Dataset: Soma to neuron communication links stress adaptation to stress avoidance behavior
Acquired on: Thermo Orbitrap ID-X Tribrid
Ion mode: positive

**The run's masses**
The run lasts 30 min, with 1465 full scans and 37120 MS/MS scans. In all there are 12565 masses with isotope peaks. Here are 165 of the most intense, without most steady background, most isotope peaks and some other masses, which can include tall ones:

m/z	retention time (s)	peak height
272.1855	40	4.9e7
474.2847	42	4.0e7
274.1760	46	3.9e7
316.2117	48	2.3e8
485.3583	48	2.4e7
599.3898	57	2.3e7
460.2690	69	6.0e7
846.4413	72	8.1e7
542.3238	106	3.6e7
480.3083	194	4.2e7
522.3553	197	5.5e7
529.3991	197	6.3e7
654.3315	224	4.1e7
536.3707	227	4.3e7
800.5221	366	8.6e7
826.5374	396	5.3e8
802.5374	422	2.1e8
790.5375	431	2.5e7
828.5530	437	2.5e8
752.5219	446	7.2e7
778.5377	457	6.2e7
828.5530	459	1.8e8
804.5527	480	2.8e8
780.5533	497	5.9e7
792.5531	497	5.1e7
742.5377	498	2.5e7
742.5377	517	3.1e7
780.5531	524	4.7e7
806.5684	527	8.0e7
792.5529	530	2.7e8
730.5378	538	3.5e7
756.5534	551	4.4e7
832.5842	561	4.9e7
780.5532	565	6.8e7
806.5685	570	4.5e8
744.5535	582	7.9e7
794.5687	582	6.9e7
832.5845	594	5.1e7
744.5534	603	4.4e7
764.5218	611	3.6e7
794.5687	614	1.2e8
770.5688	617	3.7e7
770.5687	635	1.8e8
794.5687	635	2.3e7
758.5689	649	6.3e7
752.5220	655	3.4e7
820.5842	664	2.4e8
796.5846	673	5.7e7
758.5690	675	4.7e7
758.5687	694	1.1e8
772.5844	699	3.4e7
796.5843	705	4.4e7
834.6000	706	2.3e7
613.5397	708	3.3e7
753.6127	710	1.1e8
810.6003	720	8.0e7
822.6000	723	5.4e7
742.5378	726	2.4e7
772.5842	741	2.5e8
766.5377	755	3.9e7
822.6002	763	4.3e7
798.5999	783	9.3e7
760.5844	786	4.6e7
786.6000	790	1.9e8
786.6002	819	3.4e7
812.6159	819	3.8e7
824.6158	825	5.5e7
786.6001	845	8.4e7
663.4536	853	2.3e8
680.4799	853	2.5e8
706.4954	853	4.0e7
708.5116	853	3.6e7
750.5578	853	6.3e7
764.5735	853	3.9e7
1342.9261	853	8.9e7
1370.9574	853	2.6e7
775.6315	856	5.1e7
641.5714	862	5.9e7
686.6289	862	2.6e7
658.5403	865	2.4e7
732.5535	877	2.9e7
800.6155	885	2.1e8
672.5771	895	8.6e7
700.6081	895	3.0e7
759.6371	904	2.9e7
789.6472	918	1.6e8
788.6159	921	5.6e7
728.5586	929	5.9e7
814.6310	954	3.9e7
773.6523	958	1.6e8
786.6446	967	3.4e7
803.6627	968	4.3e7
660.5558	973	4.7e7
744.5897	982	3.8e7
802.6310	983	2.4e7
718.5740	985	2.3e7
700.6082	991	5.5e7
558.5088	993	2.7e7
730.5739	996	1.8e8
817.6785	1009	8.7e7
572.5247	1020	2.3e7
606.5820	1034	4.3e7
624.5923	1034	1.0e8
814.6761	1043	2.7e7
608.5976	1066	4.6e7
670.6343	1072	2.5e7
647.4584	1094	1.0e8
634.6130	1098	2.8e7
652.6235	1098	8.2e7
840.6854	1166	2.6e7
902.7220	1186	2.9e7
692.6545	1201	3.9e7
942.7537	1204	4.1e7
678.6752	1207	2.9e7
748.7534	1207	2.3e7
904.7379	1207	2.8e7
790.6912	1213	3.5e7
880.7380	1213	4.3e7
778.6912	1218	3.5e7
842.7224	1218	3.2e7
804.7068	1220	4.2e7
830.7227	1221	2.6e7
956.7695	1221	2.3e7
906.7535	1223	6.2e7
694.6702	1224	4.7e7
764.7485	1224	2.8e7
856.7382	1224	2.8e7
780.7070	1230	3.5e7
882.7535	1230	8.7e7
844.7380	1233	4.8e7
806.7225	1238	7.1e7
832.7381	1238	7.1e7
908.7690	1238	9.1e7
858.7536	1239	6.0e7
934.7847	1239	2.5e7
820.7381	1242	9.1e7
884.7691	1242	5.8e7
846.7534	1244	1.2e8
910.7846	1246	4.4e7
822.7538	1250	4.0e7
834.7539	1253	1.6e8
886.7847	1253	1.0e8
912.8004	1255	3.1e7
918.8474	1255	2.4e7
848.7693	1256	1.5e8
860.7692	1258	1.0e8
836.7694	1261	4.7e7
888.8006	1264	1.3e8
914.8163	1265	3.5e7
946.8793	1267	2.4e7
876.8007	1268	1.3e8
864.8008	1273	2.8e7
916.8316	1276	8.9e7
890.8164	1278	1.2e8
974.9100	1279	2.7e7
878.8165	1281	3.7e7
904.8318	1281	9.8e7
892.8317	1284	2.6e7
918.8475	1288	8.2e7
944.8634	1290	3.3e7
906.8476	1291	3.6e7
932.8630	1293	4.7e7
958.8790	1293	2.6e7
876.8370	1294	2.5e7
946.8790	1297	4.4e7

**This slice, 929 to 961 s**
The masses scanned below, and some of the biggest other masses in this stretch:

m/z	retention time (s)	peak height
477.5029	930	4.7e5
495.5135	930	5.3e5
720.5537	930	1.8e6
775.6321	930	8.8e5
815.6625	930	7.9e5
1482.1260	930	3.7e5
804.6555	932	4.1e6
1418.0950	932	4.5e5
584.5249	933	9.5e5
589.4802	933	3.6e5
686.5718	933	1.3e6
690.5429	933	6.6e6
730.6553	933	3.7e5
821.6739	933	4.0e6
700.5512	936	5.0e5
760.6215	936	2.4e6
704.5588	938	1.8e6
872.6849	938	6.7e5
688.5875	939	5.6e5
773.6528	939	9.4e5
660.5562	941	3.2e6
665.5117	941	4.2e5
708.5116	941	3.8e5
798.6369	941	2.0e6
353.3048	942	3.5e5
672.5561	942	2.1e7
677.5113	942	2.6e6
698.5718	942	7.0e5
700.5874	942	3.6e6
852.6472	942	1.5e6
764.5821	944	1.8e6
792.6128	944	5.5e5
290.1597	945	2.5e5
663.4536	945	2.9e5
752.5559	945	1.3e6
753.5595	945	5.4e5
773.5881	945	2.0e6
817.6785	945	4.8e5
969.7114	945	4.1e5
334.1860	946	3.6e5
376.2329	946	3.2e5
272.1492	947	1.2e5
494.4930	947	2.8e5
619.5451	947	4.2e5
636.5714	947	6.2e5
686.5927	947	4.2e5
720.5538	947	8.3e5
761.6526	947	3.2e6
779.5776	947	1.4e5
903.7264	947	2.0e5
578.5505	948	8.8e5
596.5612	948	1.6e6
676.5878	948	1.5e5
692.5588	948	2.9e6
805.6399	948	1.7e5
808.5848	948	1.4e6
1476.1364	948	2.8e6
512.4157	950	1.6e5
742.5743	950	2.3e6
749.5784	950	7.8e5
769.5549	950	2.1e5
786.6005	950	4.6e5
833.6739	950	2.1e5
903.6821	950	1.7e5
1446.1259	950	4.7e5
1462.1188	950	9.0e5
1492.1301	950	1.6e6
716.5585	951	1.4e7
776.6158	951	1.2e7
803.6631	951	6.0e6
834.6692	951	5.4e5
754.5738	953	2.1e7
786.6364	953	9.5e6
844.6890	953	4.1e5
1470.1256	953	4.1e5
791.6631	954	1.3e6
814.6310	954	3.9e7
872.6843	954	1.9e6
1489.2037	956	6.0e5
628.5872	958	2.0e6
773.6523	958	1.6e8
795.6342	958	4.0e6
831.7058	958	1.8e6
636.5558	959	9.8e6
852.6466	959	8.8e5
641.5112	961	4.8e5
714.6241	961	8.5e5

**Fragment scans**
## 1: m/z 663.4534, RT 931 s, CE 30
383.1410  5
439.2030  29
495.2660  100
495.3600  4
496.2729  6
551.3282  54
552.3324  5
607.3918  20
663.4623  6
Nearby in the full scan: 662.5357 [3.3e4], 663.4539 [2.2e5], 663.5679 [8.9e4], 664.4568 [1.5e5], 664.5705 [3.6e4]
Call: Neutral formula C42H63O4P ([M+H]+); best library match Tris(2,4-di-tert-butylphenyl)phosphate, SMILES CC(C)(C)c1ccc(OP(=O)(Oc2ccc(C(C)(C)C)cc2C(C)(C)C)Oc2ccc(C(C)(C)C)cc2C(C)(C)C)c(C(C)(C)C)c1.
Assigned peaks:
551.3282: C34H48O4P+ (C8H16 lost)
495.2660: C30H40O4P+ (C12H24 lost)
439.2030: C26H32O4P+

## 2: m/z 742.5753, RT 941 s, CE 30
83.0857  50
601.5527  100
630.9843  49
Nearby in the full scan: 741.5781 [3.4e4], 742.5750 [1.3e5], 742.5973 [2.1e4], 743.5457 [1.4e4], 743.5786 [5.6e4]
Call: Ion formula C42H81NO7P+; adduct and structure open. A better scan would help confirm this. Confidence 0.97.
Assigned peaks:
601.5527: C40H73O3+ (C2H8NO4P lost)
83.0857: C6H11+

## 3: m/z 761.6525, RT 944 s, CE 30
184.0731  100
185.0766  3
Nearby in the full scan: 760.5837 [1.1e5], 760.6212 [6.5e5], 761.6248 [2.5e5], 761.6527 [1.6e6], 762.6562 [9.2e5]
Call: Ion C43H90N2O6P+, likely [M+H]+ of C43H89N2O6P; structure open. Confidence 0.95.
Assigned peaks:
184.0731: C5H15NO4P+

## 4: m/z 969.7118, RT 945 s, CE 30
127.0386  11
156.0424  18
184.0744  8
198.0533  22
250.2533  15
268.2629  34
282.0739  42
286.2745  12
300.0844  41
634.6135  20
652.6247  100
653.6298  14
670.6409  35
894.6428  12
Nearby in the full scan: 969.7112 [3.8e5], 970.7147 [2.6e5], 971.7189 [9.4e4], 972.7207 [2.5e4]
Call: Ion C50H102N2O13P+, likely [M+H]+ of C50H101N2O13P; structure open. Confidence 0.83. Class: Sphingolipids.
Assigned peaks:
894.6428: C47H93NO12P+ (C3H9NO lost)
634.6135: C41H80NO3+
300.0844: C9H19NO8P+
282.0739: C9H17NO7P+
268.2629: C17H34NO+
250.2533: C17H32N+
156.0424: C3H11NO4P+
127.0386: C6H7O3+
Possible structures for C50H101N2O13P [M+H]+ (probability):
PE-NMe-GlcCer 16:0(3OH,4OH,14Me)/24:0(2OH), CCCCCCCCCCCCCCCCCCCCCCC(O)C(=O)NC(COC1OC(COP(=O)(O)OCCNC)C(O)C(O)C1O)C(O)C(O)CCCCCCCCCCC(C)C, p=0.26
something else, p=0.74

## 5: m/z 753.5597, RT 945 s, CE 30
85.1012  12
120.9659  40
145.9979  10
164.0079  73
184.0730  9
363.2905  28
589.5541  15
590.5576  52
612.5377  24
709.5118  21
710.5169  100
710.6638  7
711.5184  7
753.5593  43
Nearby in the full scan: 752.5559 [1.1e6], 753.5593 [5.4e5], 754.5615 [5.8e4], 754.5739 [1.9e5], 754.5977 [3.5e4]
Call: Tentative composition C41H80NNaO7P+. What was isolated is the M+1 isotope of that ion.

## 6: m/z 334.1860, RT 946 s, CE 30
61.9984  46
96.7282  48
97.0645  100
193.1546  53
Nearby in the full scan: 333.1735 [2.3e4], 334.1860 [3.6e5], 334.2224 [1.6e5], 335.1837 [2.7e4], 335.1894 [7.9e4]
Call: Ion formula C15H28NO7+; adduct and structure open. A better scan would help confirm this.

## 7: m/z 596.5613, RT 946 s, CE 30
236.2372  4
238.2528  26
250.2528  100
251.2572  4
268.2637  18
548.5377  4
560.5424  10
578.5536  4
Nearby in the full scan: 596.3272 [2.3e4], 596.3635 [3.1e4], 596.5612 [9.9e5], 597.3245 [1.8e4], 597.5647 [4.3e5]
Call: Likely the lipid Cer 37:1;O3 (C37H73NO4, [M+H]+). Confidence 0.88.
Assigned peaks:
548.5377: C36H70NO2+ (CH4O2 lost)
268.2637: C17H34NO+
250.2528: C17H32N+
238.2528: C16H32N+
236.2372: C16H30N+

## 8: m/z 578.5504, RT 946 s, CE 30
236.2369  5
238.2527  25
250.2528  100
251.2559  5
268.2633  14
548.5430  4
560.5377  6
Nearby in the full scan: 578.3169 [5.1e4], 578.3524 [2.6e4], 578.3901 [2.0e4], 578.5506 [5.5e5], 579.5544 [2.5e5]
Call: Appears at about the same time as scan 7, and together they fit one molecule, C37H73NO4, as [M+H]+ there and [M+H-H2O]+ here. So this ion is probably C37H72NO3+.
Assigned peaks:
560.5377: C37H70NO2+ (H2O lost)
268.2633: C17H34NO+
250.2528: C17H32N+
238.2527: C16H32N+
236.2369: C16H30N+

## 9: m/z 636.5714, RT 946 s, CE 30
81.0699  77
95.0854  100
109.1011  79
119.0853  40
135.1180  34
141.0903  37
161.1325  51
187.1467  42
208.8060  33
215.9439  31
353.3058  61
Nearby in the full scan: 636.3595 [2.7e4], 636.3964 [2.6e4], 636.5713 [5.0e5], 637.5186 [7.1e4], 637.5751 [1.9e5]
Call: Tentative composition C43H74NO2+. A better scan would help confirm this. Confidence 0.70.
Assigned peaks:
161.1325: C12H17+
141.0903: C8H13O2+
119.0853: C9H11+
109.1011: C8H13+
95.0854: C7H11+
81.0699: C6H9+
Possible structures for C43H70O2 [M+NH4]+ (probability):
CCCCCC=CCC=CCCCCC(=O)OC1CCC2(C)C(=CCC3C2CCC2(C)C(C(C)C=CC(C)C(C)C)CCC32)C1, p=0.18
something else, p=0.82

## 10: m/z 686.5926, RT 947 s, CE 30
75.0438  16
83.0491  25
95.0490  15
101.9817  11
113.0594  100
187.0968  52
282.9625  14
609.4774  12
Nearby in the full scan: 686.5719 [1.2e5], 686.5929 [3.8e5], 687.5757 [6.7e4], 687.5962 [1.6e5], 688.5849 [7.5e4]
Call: By mass alone: 113.0594 C6H9O2+, 95.0490 C6H7O+, 83.0491 C5H7O+, 75.0438 C3H7O2+.

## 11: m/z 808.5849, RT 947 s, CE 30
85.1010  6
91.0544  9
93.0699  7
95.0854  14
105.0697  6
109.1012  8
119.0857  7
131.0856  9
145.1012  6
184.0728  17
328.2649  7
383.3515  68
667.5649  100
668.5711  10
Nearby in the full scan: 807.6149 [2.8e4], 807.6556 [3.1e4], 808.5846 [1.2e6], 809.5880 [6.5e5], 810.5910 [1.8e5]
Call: Ion formula C46H83NO8P+; adduct and structure open. Confidence 1.00.
Assigned peaks:
667.5649: C44H75O4+ (C2H8NO4P lost)
383.3515: C24H47O3+
184.0728: C5H15NO4P+
145.1012: C11H13+
131.0856: C10H11+
119.0857: C9H11+
109.1012: C8H13+
105.0697: C8H9+
95.0854: C7H11+
93.0699: C7H9+
91.0544: C7H7+
85.1010: C6H13+

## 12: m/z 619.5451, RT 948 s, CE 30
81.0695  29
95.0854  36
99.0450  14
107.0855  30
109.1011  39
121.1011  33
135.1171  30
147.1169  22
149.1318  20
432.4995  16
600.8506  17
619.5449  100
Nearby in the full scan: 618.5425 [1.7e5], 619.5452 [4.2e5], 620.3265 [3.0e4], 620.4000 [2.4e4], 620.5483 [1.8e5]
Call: Tentative composition C43H71O2+. This ion alone may not settle the call. Confidence 0.66.
Assigned peaks:
619.5449: C43H71O2+ (precursor)
149.1318: C11H17+
147.1169: C11H15+
135.1171: C10H15+
121.1011: C9H13+
109.1011: C8H13+
107.0855: C8H11+
95.0854: C7H11+
81.0695: C6H9+

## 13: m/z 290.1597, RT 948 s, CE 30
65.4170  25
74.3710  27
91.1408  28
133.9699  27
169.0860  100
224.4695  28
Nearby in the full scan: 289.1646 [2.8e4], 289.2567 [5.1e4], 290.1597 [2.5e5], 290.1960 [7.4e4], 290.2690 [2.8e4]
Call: Ion formula C13H24NO6+; adduct and structure open. A better scan would help confirm this.

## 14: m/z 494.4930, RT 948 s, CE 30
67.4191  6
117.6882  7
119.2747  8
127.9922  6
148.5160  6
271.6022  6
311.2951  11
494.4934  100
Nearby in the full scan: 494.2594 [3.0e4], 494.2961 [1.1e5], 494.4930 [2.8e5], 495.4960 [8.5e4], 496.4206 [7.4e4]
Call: Tentative composition C32H64NO2+. A better scan would help confirm this.

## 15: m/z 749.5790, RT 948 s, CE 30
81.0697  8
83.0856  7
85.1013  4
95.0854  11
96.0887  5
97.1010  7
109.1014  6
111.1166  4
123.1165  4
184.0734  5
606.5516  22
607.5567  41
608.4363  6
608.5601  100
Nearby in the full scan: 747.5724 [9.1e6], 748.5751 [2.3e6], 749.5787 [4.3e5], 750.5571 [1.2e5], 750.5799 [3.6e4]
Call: Tentative composition C40H82N2O8P+. This ion alone may not settle the call. Confidence 0.69.
Assigned peaks:
608.5601: C38H74NO4+ (C2H8NO4P lost)
184.0734: C5H15NO4P+
123.1165: C9H15+
111.1166: C8H15+
109.1014: C8H13+
97.1010: C7H13+
95.0854: C7H11+
83.0856: C6H11+
81.0697: C6H9+

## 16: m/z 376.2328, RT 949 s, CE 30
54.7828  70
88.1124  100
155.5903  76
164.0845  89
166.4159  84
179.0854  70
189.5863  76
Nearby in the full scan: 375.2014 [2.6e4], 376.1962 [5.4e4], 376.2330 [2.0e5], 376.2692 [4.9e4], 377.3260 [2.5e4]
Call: Tentative composition C18H34NO7+. A better scan would help confirm this. Much of the strong signal is not assigned to this ion.

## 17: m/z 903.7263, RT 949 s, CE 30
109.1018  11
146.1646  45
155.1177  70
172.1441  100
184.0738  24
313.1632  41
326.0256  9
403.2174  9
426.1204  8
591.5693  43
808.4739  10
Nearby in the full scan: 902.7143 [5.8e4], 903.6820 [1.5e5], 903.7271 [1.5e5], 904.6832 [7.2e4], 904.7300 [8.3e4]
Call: By mass alone: 172.1441 C8H18N3O+, 155.1177 C8H15N2O+, 146.1646 C7H20N3+. The spectrum may be mixed.

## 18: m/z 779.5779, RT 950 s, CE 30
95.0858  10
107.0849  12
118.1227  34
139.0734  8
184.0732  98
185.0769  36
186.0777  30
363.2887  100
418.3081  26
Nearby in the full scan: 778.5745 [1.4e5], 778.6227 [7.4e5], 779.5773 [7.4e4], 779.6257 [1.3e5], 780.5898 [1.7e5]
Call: Tentative composition C45H81NO7P+. The spectrum may be mixed.

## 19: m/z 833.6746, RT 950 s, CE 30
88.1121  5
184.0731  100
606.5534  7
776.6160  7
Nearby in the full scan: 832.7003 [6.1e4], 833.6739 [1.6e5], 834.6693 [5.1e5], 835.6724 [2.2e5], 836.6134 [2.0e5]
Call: A weak lead: PC 38:1, C46H90NO8P, [M+NH4]+. Confidence 0.64.
Assigned peaks:
776.6160: C43H87NO8P+ (C3H7N lost)
184.0731: C5H15NO4P+
88.1121: C5H14N+

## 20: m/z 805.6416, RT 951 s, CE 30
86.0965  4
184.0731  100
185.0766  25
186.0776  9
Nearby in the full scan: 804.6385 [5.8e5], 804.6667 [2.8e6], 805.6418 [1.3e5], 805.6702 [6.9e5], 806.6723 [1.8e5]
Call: Tentative composition C44H90N2O8P+. This ion alone may not settle the call. Confidence 0.81. The spectrum may be mixed.
Assigned peaks:
184.0731: C5H15NO4P+

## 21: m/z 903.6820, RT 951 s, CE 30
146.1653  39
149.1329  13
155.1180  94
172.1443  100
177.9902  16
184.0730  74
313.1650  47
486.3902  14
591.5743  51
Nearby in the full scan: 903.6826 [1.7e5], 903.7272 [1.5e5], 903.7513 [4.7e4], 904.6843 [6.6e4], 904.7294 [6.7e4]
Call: By mass alone: 172.1443 C8H18N3O+, 155.1180 C8H15N2O+, 146.1653 C7H20N3+. The spectrum may be mixed.

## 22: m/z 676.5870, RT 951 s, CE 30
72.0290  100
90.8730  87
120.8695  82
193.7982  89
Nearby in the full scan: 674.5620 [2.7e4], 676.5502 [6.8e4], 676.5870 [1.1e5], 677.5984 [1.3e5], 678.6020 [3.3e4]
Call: Reads as inorganic or metal-containing ion. Confidence 0.65.

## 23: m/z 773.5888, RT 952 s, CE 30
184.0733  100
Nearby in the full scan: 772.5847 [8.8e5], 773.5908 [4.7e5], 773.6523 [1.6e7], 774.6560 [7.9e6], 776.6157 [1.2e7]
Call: Tentative composition C43H83NO8P+. The spectrum may be mixed.

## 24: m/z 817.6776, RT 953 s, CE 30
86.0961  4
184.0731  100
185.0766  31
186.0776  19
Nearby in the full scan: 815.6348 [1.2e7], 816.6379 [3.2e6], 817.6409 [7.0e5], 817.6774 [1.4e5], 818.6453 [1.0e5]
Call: A weak lead: PC O-38:2, C46H90NO7P, [M+NH4]+. A better scan would help confirm this. Confidence 0.68. The spectrum may be mixed.
Assigned peaks:
184.0731: C5H15NO4P+

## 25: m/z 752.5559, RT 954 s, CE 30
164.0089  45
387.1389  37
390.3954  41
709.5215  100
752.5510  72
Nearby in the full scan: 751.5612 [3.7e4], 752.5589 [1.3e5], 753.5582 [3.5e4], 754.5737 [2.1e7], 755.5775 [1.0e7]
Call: Tentative composition C41H80NNaO7P+. A better scan would help confirm this.

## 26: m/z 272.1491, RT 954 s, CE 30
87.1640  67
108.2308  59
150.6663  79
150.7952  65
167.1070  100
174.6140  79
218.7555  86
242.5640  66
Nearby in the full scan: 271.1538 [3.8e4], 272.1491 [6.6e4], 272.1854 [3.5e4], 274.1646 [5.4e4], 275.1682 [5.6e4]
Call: Ion formula C13H22NO5+; adduct and structure open. This ion alone may not settle the call. Much of the strong signal is not assigned to this ion.

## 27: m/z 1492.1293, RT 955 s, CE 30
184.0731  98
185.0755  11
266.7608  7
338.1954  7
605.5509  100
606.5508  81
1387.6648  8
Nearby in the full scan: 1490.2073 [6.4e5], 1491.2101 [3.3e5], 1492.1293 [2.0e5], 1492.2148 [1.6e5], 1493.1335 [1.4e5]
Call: Tentative composition C82H161N2O16P2+. This ion alone may not settle the call. Much of the strong signal is not assigned to this ion.

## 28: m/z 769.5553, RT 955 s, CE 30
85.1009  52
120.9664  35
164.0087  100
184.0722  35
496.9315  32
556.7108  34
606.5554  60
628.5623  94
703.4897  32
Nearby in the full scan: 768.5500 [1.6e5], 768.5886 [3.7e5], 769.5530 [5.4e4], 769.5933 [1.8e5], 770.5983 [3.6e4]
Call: A weak lead: PE 36:1, C41H80NO8P, [M+Na]+. What was isolated is the M+1 isotope of that ion. Confidence 0.69. The spectrum may be mixed.

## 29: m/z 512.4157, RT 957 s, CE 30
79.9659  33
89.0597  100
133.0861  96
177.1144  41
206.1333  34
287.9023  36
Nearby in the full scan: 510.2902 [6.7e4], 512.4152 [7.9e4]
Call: Ion formula C26H58NO8+; adduct and structure open. Confidence 0.99.
Assigned peaks:
177.1144: C11H15NO+•
133.0861: C6H13O3+
89.0597: C4H9O2+

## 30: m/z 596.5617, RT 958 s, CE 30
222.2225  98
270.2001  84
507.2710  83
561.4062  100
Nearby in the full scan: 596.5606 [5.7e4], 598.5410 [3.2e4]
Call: Tentative composition C37H74NO4+. A better scan would help confirm this. Much of the strong signal is not assigned to this ion.

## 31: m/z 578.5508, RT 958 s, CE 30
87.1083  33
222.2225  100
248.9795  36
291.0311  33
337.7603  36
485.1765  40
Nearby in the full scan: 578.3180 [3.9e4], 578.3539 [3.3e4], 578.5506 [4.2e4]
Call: This mass peaks at the same time as that of scan 7, and together they fit one molecule, C37H73NO4, as [M+H]+ there and [M+H-H2O]+ here. The ion is then C37H72NO3+.

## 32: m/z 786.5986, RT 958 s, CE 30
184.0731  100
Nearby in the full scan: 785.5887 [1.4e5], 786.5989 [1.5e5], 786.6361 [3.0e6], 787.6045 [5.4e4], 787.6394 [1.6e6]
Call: Ion formula C44H85NO8P+; adduct and structure open. Confidence 1.00. Class: Glycerophospholipids.
Assigned peaks:
184.0731: C5H15NO4P+

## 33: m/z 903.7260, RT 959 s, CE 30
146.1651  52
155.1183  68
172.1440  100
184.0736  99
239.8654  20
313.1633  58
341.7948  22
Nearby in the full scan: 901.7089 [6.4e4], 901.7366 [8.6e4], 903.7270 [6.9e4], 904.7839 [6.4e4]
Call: By mass alone: 172.1440 C8H18N3O+, 146.1651 C7H20N3+.

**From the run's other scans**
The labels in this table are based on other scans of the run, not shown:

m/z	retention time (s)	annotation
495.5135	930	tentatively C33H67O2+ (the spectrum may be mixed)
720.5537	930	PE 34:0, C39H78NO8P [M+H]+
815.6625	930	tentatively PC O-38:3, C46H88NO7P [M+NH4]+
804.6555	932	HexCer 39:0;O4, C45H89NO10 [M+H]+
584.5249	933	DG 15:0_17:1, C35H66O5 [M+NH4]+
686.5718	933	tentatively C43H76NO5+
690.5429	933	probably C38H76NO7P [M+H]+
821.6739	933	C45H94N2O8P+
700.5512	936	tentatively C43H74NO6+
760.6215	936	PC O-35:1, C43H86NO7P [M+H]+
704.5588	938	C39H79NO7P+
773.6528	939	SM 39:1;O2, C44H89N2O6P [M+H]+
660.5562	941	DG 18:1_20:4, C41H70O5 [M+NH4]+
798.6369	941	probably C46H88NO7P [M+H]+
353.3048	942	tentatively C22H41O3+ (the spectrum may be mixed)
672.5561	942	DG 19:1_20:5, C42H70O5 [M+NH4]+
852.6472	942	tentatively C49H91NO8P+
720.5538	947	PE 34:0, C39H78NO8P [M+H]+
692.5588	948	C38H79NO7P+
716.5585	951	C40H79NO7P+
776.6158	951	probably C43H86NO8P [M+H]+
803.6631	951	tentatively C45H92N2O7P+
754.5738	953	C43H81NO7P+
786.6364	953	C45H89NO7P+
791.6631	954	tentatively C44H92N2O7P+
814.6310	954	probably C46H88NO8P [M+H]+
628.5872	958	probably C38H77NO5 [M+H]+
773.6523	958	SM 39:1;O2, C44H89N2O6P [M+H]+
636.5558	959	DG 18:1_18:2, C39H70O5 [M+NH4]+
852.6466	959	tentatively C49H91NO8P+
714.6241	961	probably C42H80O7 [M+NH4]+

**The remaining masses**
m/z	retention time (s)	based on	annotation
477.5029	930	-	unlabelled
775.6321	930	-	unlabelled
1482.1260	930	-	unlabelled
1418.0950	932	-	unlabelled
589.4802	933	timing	probably [M+Na]+ of the molecule that gives 584.5249 (DG 15:0_17:1)
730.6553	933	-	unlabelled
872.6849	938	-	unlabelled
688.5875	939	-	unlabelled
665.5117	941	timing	probably [M+Na]+ of the molecule that gives 660.5562 (DG 18:1_20:4)
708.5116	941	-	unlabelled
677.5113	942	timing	probably [M+Na]+ of the molecule that gives 672.5561 (DG 19:1_20:5)
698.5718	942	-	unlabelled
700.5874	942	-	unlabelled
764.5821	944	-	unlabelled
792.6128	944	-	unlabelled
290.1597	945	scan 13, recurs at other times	probably C13H24NO6+ (perhaps background, or a peak's tail)
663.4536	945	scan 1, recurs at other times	putatively Tris(2,4-di-tert-butylphenyl)phosphate, C42H63O4P [M+H]+, usually a lab contaminant (perhaps background, or a peak's tail)
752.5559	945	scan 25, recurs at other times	tentatively C41H80NNaO7P+ (perhaps background, or a peak's tail)
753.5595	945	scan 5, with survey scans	probably an isotope peak of 752.5559
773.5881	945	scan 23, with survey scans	probably an isotope peak of 772.5847
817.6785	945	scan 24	tentatively PC O-38:2, C46H90NO7P [M+NH4]+ (the spectrum may be mixed)
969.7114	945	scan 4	probably C50H101N2O13P [M+H]+
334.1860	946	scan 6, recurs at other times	probably C15H28NO7+ (perhaps background, or a peak's tail)
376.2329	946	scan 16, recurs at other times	tentatively C18H34NO7+ (the spectrum may be mixed) (perhaps background, or a peak's tail)
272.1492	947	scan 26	probably C13H22NO5+ (the spectrum may be mixed)
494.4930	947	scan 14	tentatively C32H64NO2+
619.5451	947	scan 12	tentatively C43H71O2+
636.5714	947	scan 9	tentatively C43H74NO2+
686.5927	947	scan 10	unlabelled
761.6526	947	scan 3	probably C43H89N2O6P [M+H]+
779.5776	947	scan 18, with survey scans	probably an isotope peak of 778.5742
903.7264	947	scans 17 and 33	unlabelled
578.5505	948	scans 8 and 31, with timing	probably [M+H-H2O]+ of the molecule that gives 596.5612 (likely Cer 37:1;O3)
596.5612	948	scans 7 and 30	likely Cer 37:1;O3, C37H73NO4 [M+H]+
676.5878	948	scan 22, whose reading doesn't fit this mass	unlabelled
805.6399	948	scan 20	tentatively C44H90N2O8P+ (the spectrum may be mixed)
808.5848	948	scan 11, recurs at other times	C46H83NO8P+ (perhaps background, or a peak's tail)
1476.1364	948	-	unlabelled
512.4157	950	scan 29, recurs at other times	C26H58NO8+ (perhaps background, or a peak's tail)
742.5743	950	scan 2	probably C42H81NO7P+
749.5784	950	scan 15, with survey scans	probably an isotope peak of 746.5690, and not the ion that its scan alone suggests
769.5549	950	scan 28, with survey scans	probably an isotope peak of 768.5508
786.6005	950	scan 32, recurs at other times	C44H85NO8P+ (perhaps background, or a peak's tail)
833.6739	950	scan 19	tentatively PC 38:1, C46H90NO8P [M+NH4]+
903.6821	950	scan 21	unlabelled
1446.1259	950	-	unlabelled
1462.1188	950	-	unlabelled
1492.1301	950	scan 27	tentatively C82H161N2O16P2+ (the spectrum may be mixed)
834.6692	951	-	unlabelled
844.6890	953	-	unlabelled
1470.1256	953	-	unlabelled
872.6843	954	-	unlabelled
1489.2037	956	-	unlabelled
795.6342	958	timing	probably [M+Na]+ of the molecule that gives 773.6523 (SM 39:1;O2)
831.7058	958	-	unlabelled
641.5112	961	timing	probably [M+Na]+ of the molecule that gives 636.5558 (DG 18:1_18:2)

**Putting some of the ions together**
- At 933 s, 2 masses probably come from one molecule, DG 15:0_17:1 (C35H66O5): 584.5249 [M+NH4]+ and 589.4802 [M+Na]+.
- At 941 s, 2 masses probably come from one molecule, DG 18:1_20:4 (C41H70O5): 660.5562 [M+NH4]+ and 665.5117 [M+Na]+.
- At 942 s, 2 masses probably come from one molecule, DG 19:1_20:5 (C42H70O5): 672.5561 [M+NH4]+ and 677.5113 [M+Na]+.
- At 948 s, 2 masses probably come from one molecule, likely Cer 37:1;O3 (C37H73NO4): 596.5612 [M+H]+ and 578.5505 [M+H-H2O]+.
- At 958 s, 2 masses probably come from one molecule, SM 39:1;O2 (C44H89N2O6P): 773.6523 [M+H]+ and 795.6342 [M+Na]+.
- At 959 s, 2 masses probably come from one molecule, DG 18:1_18:2 (C39H70O5): 636.5558 [M+NH4]+ and 641.5112 [M+Na]+.